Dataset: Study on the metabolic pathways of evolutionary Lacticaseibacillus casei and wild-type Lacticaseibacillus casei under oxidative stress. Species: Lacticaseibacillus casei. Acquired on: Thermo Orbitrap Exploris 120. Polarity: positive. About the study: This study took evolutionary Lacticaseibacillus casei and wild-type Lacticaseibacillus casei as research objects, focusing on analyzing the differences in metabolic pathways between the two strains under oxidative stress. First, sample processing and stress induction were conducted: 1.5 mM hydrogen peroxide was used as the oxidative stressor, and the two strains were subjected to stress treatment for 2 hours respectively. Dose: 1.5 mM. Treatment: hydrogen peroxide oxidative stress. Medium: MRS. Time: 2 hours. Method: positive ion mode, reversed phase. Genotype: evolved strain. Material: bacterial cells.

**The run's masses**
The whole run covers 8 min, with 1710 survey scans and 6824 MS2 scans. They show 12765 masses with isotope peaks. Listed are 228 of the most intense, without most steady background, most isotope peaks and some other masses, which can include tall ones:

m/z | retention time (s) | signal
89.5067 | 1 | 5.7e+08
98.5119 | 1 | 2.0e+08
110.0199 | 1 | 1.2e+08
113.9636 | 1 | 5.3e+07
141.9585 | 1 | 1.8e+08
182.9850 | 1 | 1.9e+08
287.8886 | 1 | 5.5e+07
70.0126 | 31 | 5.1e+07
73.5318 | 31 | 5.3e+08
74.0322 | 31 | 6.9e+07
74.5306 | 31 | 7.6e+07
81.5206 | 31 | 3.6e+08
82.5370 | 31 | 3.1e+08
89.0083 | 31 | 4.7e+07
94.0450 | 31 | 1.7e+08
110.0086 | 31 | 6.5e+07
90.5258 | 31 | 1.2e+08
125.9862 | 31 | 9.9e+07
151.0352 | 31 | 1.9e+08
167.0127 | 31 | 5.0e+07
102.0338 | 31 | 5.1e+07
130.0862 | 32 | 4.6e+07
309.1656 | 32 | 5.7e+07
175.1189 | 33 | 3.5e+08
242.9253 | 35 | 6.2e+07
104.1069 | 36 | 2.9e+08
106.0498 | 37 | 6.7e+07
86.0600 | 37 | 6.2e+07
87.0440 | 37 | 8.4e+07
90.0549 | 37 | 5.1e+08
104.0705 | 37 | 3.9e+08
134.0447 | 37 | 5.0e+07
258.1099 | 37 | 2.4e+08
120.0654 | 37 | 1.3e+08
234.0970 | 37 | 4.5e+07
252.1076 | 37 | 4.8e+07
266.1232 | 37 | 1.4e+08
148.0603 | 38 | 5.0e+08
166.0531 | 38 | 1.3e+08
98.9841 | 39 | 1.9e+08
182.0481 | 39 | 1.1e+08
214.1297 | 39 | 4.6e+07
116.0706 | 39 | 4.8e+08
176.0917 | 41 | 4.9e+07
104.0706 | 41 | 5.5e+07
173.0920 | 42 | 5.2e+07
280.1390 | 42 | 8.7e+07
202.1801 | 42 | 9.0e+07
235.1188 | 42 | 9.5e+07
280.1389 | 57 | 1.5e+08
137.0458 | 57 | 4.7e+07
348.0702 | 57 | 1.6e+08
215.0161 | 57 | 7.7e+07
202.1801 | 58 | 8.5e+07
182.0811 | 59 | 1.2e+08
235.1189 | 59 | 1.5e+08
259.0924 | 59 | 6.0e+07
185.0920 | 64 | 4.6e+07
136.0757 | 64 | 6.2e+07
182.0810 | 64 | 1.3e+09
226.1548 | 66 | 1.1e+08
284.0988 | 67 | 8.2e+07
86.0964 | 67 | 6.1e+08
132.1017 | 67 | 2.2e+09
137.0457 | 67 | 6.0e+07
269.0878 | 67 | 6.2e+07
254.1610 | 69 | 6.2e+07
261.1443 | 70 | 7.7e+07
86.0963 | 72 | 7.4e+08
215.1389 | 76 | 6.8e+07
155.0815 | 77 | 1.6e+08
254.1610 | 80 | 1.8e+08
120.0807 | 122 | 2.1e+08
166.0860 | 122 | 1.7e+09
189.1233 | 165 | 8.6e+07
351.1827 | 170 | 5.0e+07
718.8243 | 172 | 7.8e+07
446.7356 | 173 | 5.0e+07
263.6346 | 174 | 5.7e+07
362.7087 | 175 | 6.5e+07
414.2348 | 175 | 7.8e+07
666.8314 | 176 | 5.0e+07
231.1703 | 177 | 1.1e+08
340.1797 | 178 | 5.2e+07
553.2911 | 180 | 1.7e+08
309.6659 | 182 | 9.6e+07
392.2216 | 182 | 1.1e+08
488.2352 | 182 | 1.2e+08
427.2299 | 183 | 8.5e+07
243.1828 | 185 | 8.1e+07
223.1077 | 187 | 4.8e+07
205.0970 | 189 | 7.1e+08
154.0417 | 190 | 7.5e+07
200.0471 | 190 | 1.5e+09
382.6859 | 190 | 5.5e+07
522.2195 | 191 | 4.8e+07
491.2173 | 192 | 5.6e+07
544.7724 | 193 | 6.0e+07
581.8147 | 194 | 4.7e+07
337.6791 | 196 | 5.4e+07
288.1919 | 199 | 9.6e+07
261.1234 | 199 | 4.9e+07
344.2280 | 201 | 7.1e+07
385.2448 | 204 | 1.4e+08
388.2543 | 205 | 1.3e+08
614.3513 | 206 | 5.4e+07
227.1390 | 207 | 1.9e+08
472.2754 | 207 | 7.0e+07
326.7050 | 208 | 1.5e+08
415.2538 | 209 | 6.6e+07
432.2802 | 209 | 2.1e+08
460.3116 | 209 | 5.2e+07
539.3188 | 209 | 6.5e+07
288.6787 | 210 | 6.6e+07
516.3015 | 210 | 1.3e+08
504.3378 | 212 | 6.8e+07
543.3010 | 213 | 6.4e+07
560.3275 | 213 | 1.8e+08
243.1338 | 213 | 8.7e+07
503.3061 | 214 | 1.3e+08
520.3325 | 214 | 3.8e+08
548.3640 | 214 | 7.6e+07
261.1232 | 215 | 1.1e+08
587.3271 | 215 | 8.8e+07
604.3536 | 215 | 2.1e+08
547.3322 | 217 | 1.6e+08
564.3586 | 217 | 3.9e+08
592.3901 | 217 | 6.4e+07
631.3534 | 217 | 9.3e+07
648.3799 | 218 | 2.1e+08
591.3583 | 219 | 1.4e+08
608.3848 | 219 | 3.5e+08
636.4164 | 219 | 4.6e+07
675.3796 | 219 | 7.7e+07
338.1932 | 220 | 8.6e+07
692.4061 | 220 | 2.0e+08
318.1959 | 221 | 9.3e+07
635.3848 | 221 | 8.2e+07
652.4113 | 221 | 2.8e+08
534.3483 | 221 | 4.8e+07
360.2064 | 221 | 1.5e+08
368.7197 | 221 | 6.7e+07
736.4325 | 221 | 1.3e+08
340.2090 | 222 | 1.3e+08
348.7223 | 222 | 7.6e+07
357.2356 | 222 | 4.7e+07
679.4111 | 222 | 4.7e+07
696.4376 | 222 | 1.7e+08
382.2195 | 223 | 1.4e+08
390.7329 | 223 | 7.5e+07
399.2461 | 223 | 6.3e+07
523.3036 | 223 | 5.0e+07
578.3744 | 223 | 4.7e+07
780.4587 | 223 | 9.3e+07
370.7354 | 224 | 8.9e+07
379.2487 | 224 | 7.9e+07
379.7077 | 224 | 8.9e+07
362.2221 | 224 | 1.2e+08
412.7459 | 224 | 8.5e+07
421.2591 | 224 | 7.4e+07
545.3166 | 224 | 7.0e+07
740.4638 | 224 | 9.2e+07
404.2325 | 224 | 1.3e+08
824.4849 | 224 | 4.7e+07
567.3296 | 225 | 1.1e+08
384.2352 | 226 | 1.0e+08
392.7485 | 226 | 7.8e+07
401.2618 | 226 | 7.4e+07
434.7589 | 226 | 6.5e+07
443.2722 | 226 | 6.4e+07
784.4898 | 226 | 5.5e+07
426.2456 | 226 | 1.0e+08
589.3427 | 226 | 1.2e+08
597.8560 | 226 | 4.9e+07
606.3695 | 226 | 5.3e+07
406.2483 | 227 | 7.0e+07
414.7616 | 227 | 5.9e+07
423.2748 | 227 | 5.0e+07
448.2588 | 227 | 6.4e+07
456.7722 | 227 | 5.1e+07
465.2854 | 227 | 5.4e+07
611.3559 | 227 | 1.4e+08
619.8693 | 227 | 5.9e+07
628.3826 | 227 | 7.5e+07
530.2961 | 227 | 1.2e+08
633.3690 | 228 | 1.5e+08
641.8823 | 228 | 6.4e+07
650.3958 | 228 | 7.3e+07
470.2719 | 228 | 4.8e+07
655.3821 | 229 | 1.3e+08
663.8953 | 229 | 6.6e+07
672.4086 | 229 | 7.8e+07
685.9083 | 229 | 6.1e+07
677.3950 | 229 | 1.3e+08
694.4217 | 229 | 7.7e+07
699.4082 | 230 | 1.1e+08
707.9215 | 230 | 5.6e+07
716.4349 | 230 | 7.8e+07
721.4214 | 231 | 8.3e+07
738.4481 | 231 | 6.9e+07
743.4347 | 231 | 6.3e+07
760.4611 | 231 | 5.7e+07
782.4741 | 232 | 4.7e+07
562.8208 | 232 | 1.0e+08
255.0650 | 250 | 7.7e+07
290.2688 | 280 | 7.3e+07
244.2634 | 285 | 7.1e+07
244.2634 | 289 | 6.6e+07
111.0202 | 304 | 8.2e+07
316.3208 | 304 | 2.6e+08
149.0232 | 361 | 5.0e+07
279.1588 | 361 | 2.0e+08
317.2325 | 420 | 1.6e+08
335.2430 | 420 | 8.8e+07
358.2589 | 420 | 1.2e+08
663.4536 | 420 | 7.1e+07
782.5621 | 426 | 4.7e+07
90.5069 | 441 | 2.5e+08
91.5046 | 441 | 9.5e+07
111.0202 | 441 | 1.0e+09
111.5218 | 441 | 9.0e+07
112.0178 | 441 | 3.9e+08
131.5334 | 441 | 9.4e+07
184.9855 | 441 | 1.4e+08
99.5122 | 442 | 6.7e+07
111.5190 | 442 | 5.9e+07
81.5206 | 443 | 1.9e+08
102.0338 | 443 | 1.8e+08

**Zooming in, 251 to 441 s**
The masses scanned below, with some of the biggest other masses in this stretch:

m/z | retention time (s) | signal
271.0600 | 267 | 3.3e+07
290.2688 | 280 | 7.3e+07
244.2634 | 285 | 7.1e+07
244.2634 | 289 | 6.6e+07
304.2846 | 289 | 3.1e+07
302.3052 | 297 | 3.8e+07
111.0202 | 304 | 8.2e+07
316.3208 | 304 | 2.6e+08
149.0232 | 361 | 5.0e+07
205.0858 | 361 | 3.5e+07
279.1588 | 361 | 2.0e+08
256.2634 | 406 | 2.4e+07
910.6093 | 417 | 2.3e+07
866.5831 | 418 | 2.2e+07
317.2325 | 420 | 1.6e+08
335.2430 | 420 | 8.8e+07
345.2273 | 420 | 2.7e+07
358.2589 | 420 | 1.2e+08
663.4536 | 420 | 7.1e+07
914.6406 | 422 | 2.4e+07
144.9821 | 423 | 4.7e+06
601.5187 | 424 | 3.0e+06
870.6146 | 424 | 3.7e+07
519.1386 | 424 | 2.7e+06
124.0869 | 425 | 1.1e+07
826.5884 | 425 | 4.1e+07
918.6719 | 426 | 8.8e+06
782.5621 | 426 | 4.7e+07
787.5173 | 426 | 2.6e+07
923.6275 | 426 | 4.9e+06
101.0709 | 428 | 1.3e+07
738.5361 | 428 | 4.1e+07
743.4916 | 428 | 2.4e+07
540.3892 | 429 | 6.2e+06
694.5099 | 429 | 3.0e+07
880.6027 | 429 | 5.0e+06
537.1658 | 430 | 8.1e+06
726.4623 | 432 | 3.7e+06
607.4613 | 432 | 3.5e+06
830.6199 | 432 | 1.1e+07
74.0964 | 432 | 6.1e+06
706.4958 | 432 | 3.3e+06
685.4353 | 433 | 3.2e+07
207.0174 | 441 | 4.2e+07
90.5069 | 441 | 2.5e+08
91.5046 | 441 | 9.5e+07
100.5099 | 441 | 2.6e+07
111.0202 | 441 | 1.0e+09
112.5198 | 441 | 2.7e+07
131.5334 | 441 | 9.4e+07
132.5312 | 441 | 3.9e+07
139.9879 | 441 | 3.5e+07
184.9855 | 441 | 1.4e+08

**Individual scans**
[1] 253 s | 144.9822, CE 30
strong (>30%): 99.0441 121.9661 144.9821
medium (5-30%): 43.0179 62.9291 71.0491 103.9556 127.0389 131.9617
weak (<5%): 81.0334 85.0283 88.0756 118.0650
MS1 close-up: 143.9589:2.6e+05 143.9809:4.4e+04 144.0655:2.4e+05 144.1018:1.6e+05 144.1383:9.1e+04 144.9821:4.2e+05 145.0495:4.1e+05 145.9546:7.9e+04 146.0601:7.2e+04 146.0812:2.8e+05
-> Likely inorganic or metal-containing ion. The spectrum may be mixed.

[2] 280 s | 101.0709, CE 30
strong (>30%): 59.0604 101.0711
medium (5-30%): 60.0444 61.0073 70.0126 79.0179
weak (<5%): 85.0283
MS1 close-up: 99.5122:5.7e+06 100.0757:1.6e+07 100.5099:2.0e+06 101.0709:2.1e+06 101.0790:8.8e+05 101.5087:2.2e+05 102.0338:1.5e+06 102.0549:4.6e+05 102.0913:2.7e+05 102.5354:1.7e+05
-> Precursor loses C2H2O to 59.0604. Tentative formulas, best first: C4H9N2O+ 0.57. Top candidate: [M+H]+ of C4H8N2O. If C4H9N2O+: fragment formulas: 60.0444 C2H6NO+, 59.0604 C2H7N2+. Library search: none. The spectrum may be mixed.

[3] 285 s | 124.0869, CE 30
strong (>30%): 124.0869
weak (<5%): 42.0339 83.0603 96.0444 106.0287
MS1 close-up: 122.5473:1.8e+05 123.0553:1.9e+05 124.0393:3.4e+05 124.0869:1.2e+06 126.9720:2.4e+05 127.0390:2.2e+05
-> Tentative composition C6H10N3+. A better scan would help confirm this.

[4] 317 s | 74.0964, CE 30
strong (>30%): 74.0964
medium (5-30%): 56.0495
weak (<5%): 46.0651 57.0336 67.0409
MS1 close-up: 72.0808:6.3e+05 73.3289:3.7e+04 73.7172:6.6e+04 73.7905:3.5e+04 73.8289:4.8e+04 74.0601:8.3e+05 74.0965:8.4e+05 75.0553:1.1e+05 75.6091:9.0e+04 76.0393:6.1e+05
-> The ion is C4H12N+. May be an in-source fragment. The spectrum may be mixed.

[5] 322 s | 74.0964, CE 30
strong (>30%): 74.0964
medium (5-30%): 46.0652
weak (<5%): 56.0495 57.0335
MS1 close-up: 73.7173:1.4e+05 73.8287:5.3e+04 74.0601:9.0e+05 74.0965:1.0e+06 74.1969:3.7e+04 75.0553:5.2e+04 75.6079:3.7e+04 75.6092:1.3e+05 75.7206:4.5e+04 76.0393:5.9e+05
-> The ion is C4H12N+. The spectrum may be mixed.

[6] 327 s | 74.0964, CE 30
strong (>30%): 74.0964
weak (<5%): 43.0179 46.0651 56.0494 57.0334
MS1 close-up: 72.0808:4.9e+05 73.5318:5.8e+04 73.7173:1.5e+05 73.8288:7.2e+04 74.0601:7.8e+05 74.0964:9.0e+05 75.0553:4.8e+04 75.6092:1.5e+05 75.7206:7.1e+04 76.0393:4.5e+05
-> The ion is C4H12N+. May be an in-source fragment. The spectrum may be mixed.

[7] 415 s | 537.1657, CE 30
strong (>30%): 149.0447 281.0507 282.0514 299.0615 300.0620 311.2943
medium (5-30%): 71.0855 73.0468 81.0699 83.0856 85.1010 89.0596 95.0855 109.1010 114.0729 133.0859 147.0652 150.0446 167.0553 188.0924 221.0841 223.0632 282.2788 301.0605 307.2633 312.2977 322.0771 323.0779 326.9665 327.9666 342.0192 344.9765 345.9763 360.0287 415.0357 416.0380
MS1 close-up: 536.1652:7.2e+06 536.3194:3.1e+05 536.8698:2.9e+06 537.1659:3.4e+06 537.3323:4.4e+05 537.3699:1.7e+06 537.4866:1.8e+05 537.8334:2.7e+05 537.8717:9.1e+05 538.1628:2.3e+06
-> By mass alone: 149.0447 C5H9O5+, 147.0652 C6H11O4+, 133.0859 C6H13O3+, 109.1010 C8H13+, 95.0855 C7H11+, 89.0596 C4H9O2+, 85.1010 C6H13+, 83.0856 C6H11+, 81.0699 C6H9+, 71.0855 C5H11+. Commonly read as 89.0596 (polyethylene glycol unit), though other structures fit. Formula: undetermined. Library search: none. The spectrum may be mixed.

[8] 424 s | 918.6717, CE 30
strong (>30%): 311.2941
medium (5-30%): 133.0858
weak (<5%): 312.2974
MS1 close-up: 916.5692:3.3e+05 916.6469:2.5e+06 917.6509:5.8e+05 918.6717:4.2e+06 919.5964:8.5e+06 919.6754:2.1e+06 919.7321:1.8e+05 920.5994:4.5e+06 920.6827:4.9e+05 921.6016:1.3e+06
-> [M+NH4]+ of C46H92O16; a weak lead is CCCCCCCCCCCCCCCCCC(=O)OCCOCCOCCOCCOCCOCCOCCOCCOCCOCCOCCOCCOCCOCCO or something close to it.
Peaks:
  311.2941 C20H39O2+
  133.0858 C6H13O3+

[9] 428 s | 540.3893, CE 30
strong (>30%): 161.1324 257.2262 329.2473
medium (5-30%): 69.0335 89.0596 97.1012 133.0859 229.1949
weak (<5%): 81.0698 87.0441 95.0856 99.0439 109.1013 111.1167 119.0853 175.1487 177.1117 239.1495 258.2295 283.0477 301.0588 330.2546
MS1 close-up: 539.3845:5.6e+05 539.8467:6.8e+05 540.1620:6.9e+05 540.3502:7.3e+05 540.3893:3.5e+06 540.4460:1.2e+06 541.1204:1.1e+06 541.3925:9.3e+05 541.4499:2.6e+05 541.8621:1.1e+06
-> Tentatively CC(C)C1=CC2=CCC3C(C)(C(=O)OCCOCCOCCOCCOCCO)CCCC3(C)C2CC1 (C30H50O7, [M+NH4]+). Likely class: Prenol lipids. The spectrum may be mixed.
Candidates for C30H50O7 [M+NH4]+, with the chance of each:
  CC(C)C1=CC2=CCC3C(C)(C(=O)OCCOCCOCCOCCOCCO)CCCC3(C)C2CC1 (70%)
  other (30%)
Peaks:
  257.2262 C19H29+
  229.1949 C17H25+
  161.1324 C12H17+
  111.1167 C8H15+
  97.1012 C7H13+
  87.0441 C4H7O2+
  69.0335 C4H5O+

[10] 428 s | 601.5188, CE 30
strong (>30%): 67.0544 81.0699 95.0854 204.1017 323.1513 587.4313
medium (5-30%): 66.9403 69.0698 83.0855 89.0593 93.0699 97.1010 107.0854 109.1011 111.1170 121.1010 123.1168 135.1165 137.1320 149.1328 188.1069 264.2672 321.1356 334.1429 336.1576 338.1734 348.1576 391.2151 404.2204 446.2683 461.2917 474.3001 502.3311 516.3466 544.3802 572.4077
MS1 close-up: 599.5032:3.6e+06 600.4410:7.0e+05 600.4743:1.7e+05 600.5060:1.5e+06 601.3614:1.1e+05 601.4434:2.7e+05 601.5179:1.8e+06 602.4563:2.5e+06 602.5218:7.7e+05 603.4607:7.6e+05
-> By mass alone: 149.1328 C11H17+, 137.1320 C10H17+, 135.1165 C10H15+, 123.1168 C9H15+, 121.1010 C9H13+, 111.1170 C8H15+, 109.1011 C8H13+, 107.0854 C8H11+, 97.1010 C7H13+, 95.0854 C7H11+, 93.0699 C7H9+, 89.0593 C4H9O2+, 83.0855 C6H11+, 81.0699 C6H9+, 69.0698 C5H9+, 67.0544 C5H7+. Formula: undetermined. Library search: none.

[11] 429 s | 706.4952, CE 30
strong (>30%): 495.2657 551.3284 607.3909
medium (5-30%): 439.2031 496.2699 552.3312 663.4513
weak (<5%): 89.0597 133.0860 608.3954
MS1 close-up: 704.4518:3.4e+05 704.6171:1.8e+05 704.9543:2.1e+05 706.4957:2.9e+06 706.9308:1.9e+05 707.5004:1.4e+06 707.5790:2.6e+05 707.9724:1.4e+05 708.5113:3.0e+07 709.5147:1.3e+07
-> Tentative formulas, best first: C44H69NO4P+ 0.29. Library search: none.

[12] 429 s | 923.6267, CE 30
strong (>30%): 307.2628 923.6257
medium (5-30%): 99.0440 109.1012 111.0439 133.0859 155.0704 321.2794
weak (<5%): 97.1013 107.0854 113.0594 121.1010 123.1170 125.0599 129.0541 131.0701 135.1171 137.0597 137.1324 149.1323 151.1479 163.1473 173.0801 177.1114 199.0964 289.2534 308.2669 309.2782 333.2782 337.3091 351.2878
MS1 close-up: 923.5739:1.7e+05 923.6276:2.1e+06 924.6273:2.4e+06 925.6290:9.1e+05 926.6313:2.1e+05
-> Elutes with scan 8, and the two masses fit one molecule, C46H92O16, as [M+NH4]+ there and [M+Na]+ here. Without that clue: By mass alone: 155.0704 C8H11O3+, 133.0859 C6H13O3+, 111.0439 C6H7O2+, 109.1012 C8H13+, 99.0440 C5H7O2+. Commonly read as 133.0859 (polyethylene glycol unit), though other structures fit. Formula: undetermined. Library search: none.

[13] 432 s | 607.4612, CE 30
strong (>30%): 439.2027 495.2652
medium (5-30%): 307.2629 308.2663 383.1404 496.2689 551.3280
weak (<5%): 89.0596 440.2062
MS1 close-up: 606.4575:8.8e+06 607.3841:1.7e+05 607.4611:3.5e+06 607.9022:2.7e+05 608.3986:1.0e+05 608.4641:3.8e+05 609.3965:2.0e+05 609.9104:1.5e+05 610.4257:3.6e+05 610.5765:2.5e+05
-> The ion is C32H64NO9+. What was isolated is the M+1 isotope of that ion.

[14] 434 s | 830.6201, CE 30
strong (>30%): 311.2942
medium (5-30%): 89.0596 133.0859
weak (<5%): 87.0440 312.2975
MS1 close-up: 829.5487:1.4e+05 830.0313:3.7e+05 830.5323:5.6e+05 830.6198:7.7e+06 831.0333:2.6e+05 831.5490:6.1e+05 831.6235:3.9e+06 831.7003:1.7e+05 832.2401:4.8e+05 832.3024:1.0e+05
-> Likely CCCCCCCCCCCCCCCCCC(=O)OCCOCCOCCOCCOCCOCCOCCOCCOCCOCCOCCOCCO or a close isomer (C42H84O14, [M+NH4]+). Likely class: Fatty Acyls.
Peaks:
  311.2942 C20H39O2+
  133.0859 C6H13O3+
  89.0596 C4H9O2+

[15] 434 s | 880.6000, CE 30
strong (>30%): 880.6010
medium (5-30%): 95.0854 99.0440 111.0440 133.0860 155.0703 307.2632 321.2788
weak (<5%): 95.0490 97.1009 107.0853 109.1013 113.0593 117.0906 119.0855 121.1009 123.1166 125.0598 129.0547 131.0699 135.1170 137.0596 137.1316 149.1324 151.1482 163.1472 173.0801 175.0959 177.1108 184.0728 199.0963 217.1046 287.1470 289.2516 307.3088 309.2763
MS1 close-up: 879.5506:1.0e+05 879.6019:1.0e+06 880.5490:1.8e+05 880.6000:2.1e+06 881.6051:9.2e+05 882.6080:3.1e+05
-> By mass alone: 155.0703 C8H11O3+, 137.0596 C8H9O2+, 133.0860 C6H13O3+, 131.0699 C6H11O3+, 129.0547 C6H9O3+, 125.0598 C7H9O2+, 123.1166 C9H15+, 117.0906 C6H13O2+, 113.0593 C6H9O2+, 111.0440 C6H7O2+, 109.1013 C8H13+, 99.0440 C5H7O2+, 95.0854 C7H11+, 95.0490 C6H7O+. Commonly read as 133.0860 (polyethylene glycol unit), though other structures fit. Formula: undetermined. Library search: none.

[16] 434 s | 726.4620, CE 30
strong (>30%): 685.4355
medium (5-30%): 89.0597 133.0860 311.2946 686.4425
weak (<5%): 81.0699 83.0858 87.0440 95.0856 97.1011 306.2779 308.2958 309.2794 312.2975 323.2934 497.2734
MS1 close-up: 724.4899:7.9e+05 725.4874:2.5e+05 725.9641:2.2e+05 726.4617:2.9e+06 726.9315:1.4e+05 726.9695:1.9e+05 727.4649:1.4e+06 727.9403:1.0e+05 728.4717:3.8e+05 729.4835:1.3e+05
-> By mass alone: 133.0860 C6H13O3+, 89.0597 C4H9O2+. Formula: undetermined. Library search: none.

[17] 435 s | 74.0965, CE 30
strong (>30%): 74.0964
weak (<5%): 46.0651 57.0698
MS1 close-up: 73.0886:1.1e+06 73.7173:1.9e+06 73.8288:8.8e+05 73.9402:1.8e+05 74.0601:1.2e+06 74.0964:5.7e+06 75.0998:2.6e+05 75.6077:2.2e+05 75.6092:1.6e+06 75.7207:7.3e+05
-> The ion is C4H12N+. Likely class: Organonitrogen compounds.
Peaks:
  74.0964 C4H12N+ precursor
  57.0698 C4H9+ (NH3 lost)
  46.0651 C2H8N+ (C2H4 lost)

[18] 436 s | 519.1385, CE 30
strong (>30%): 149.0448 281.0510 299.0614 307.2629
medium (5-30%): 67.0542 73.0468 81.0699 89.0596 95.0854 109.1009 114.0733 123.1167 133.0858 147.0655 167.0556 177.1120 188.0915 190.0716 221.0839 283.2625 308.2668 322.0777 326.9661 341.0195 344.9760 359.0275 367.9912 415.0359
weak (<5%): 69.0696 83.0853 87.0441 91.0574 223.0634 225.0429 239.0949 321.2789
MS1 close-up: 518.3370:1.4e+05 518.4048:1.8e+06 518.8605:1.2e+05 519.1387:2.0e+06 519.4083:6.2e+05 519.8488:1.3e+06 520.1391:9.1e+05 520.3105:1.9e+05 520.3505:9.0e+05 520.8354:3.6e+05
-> By mass alone: 149.0448 C5H9O5+, 147.0655 C6H11O4+, 133.0858 C6H13O3+, 123.1167 C9H15+, 109.1009 C8H13+, 95.0854 C7H11+, 89.0596 C4H9O2+, 81.0699 C6H9+, 67.0542 C5H7+. Commonly read as 133.0858 (polyethylene glycol unit), 89.0596 (polyethylene glycol unit), though other structures fit. Formula: undetermined. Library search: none. The spectrum may be mixed.

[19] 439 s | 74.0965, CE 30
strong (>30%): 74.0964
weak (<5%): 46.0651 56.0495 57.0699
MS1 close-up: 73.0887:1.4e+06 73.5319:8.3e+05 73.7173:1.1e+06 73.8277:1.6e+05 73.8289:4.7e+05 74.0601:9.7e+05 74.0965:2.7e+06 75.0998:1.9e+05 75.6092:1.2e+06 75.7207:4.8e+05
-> The ion is C4H12N+. Likely class: Organonitrogen compounds. The spectrum may be mixed.
Peaks:
  74.0964 C4H12N+ precursor
  57.0699 C4H9+ (NH3 lost)
  46.0651 C2H8N+ (C2H4 lost)

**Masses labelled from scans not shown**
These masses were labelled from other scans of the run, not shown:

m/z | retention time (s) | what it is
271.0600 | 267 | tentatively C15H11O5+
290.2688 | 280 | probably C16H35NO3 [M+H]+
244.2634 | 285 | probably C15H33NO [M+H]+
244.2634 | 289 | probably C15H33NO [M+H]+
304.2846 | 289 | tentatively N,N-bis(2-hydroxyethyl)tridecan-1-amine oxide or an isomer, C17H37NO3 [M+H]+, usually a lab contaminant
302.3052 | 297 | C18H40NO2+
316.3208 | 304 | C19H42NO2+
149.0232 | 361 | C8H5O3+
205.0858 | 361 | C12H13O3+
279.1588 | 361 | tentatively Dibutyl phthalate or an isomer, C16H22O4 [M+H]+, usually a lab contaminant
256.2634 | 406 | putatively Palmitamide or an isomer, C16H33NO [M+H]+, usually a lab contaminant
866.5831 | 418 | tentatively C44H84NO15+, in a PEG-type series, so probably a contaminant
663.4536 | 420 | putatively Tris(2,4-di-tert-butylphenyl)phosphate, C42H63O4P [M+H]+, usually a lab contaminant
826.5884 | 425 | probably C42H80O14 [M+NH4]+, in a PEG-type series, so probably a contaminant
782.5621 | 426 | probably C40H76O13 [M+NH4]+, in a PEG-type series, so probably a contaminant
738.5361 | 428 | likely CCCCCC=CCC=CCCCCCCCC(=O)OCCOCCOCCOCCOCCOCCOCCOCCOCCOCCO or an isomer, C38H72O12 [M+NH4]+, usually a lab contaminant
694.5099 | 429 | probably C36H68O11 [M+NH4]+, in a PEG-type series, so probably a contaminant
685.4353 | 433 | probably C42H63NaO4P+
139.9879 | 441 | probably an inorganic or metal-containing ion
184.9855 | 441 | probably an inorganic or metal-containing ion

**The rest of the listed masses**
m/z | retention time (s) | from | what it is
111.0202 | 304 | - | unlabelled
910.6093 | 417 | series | likely a PEG-type polymer or detergent, in a series 44.026 Da apart in neutral mass
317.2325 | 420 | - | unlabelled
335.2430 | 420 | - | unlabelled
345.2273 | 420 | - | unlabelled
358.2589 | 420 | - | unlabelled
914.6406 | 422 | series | likely a PEG-type polymer or detergent, in a series 44.026 Da apart in neutral mass
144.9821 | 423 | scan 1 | probably an inorganic or metal-containing ion
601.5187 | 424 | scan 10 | unlabelled
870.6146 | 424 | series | likely a PEG-type polymer or detergent, in a series 44.026 Da apart in neutral mass
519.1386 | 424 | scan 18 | unlabelled
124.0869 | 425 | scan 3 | tentatively C6H10N3+
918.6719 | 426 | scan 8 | tentatively CCCCCCCCCCCCCCCCCC(=O)OCCOCCOCCOCCOCCOCCOCCOCCOCCOCCOCCOCCOCCOCCO or an isomer, C46H92O16 [M+NH4]+, usually a lab contaminant
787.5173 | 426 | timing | probably [M+Na]+ of the molecule that gives 782.5621 (C40H76O13), in a PEG-type series, so probably a contaminant
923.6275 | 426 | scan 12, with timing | probably [M+Na]+ of the molecule that gives 918.6719 (C46H92O16), usually a lab contaminant
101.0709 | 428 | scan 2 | unlabelled
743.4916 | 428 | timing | probably [M+Na]+ of the molecule that gives 738.5361 (C38H72O12), usually a lab contaminant
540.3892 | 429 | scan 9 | tentatively CC(C)C1=CC2=CCC3C(C)(C(=O)OCCOCCOCCOCCOCCO)CCCC3(C)C2CC1, C30H50O7 [M+NH4]+ (the spectrum may be mixed), usually a lab contaminant
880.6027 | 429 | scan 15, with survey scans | probably an isotope peak of 879.6013
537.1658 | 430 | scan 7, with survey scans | probably an isotope peak of 536.1652
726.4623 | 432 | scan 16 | unlabelled
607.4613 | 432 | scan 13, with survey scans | probably an isotope peak of 606.4575
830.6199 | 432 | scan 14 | likely CCCCCCCCCCCCCCCCCC(=O)OCCOCCOCCOCCOCCOCCOCCOCCOCCOCCOCCOCCO or an isomer, C42H84O14 [M+NH4]+, usually a lab contaminant
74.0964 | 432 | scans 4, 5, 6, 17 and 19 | probably C4H12N+ (the spectrum may be mixed)
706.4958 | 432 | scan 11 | unlabelled
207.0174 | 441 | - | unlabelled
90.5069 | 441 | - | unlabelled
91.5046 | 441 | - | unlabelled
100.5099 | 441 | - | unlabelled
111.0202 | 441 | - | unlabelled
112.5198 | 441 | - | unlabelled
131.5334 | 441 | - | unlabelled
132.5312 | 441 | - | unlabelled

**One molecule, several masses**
- At 426 s, 2 masses probably come from one molecule, tentatively CCCCCCCCCCCCCCCCCC(=O)OCCOCCOCCOCCOCCOCCOCCOCCOCCOCCOCCOCCOCCOCCO or an isomer (C46H92O16), usually a lab contaminant: 918.6719 [M+NH4]+ and 923.6275 [M+Na]+.
- At 426 s, 2 masses probably come from one molecule, C40H76O13, in a PEG-type series, so probably a contaminant: 782.5621 [M+NH4]+ and 787.5173 [M+Na]+.
- At 428 s, 2 masses probably come from one molecule, likely CCCCCC=CCC=CCCCCCCCC(=O)OCCOCCOCCOCCOCCOCCOCCOCCOCCOCCO or an isomer (C38H72O12), usually a lab contaminant: 738.5361 [M+NH4]+ and 743.4916 [M+Na]+.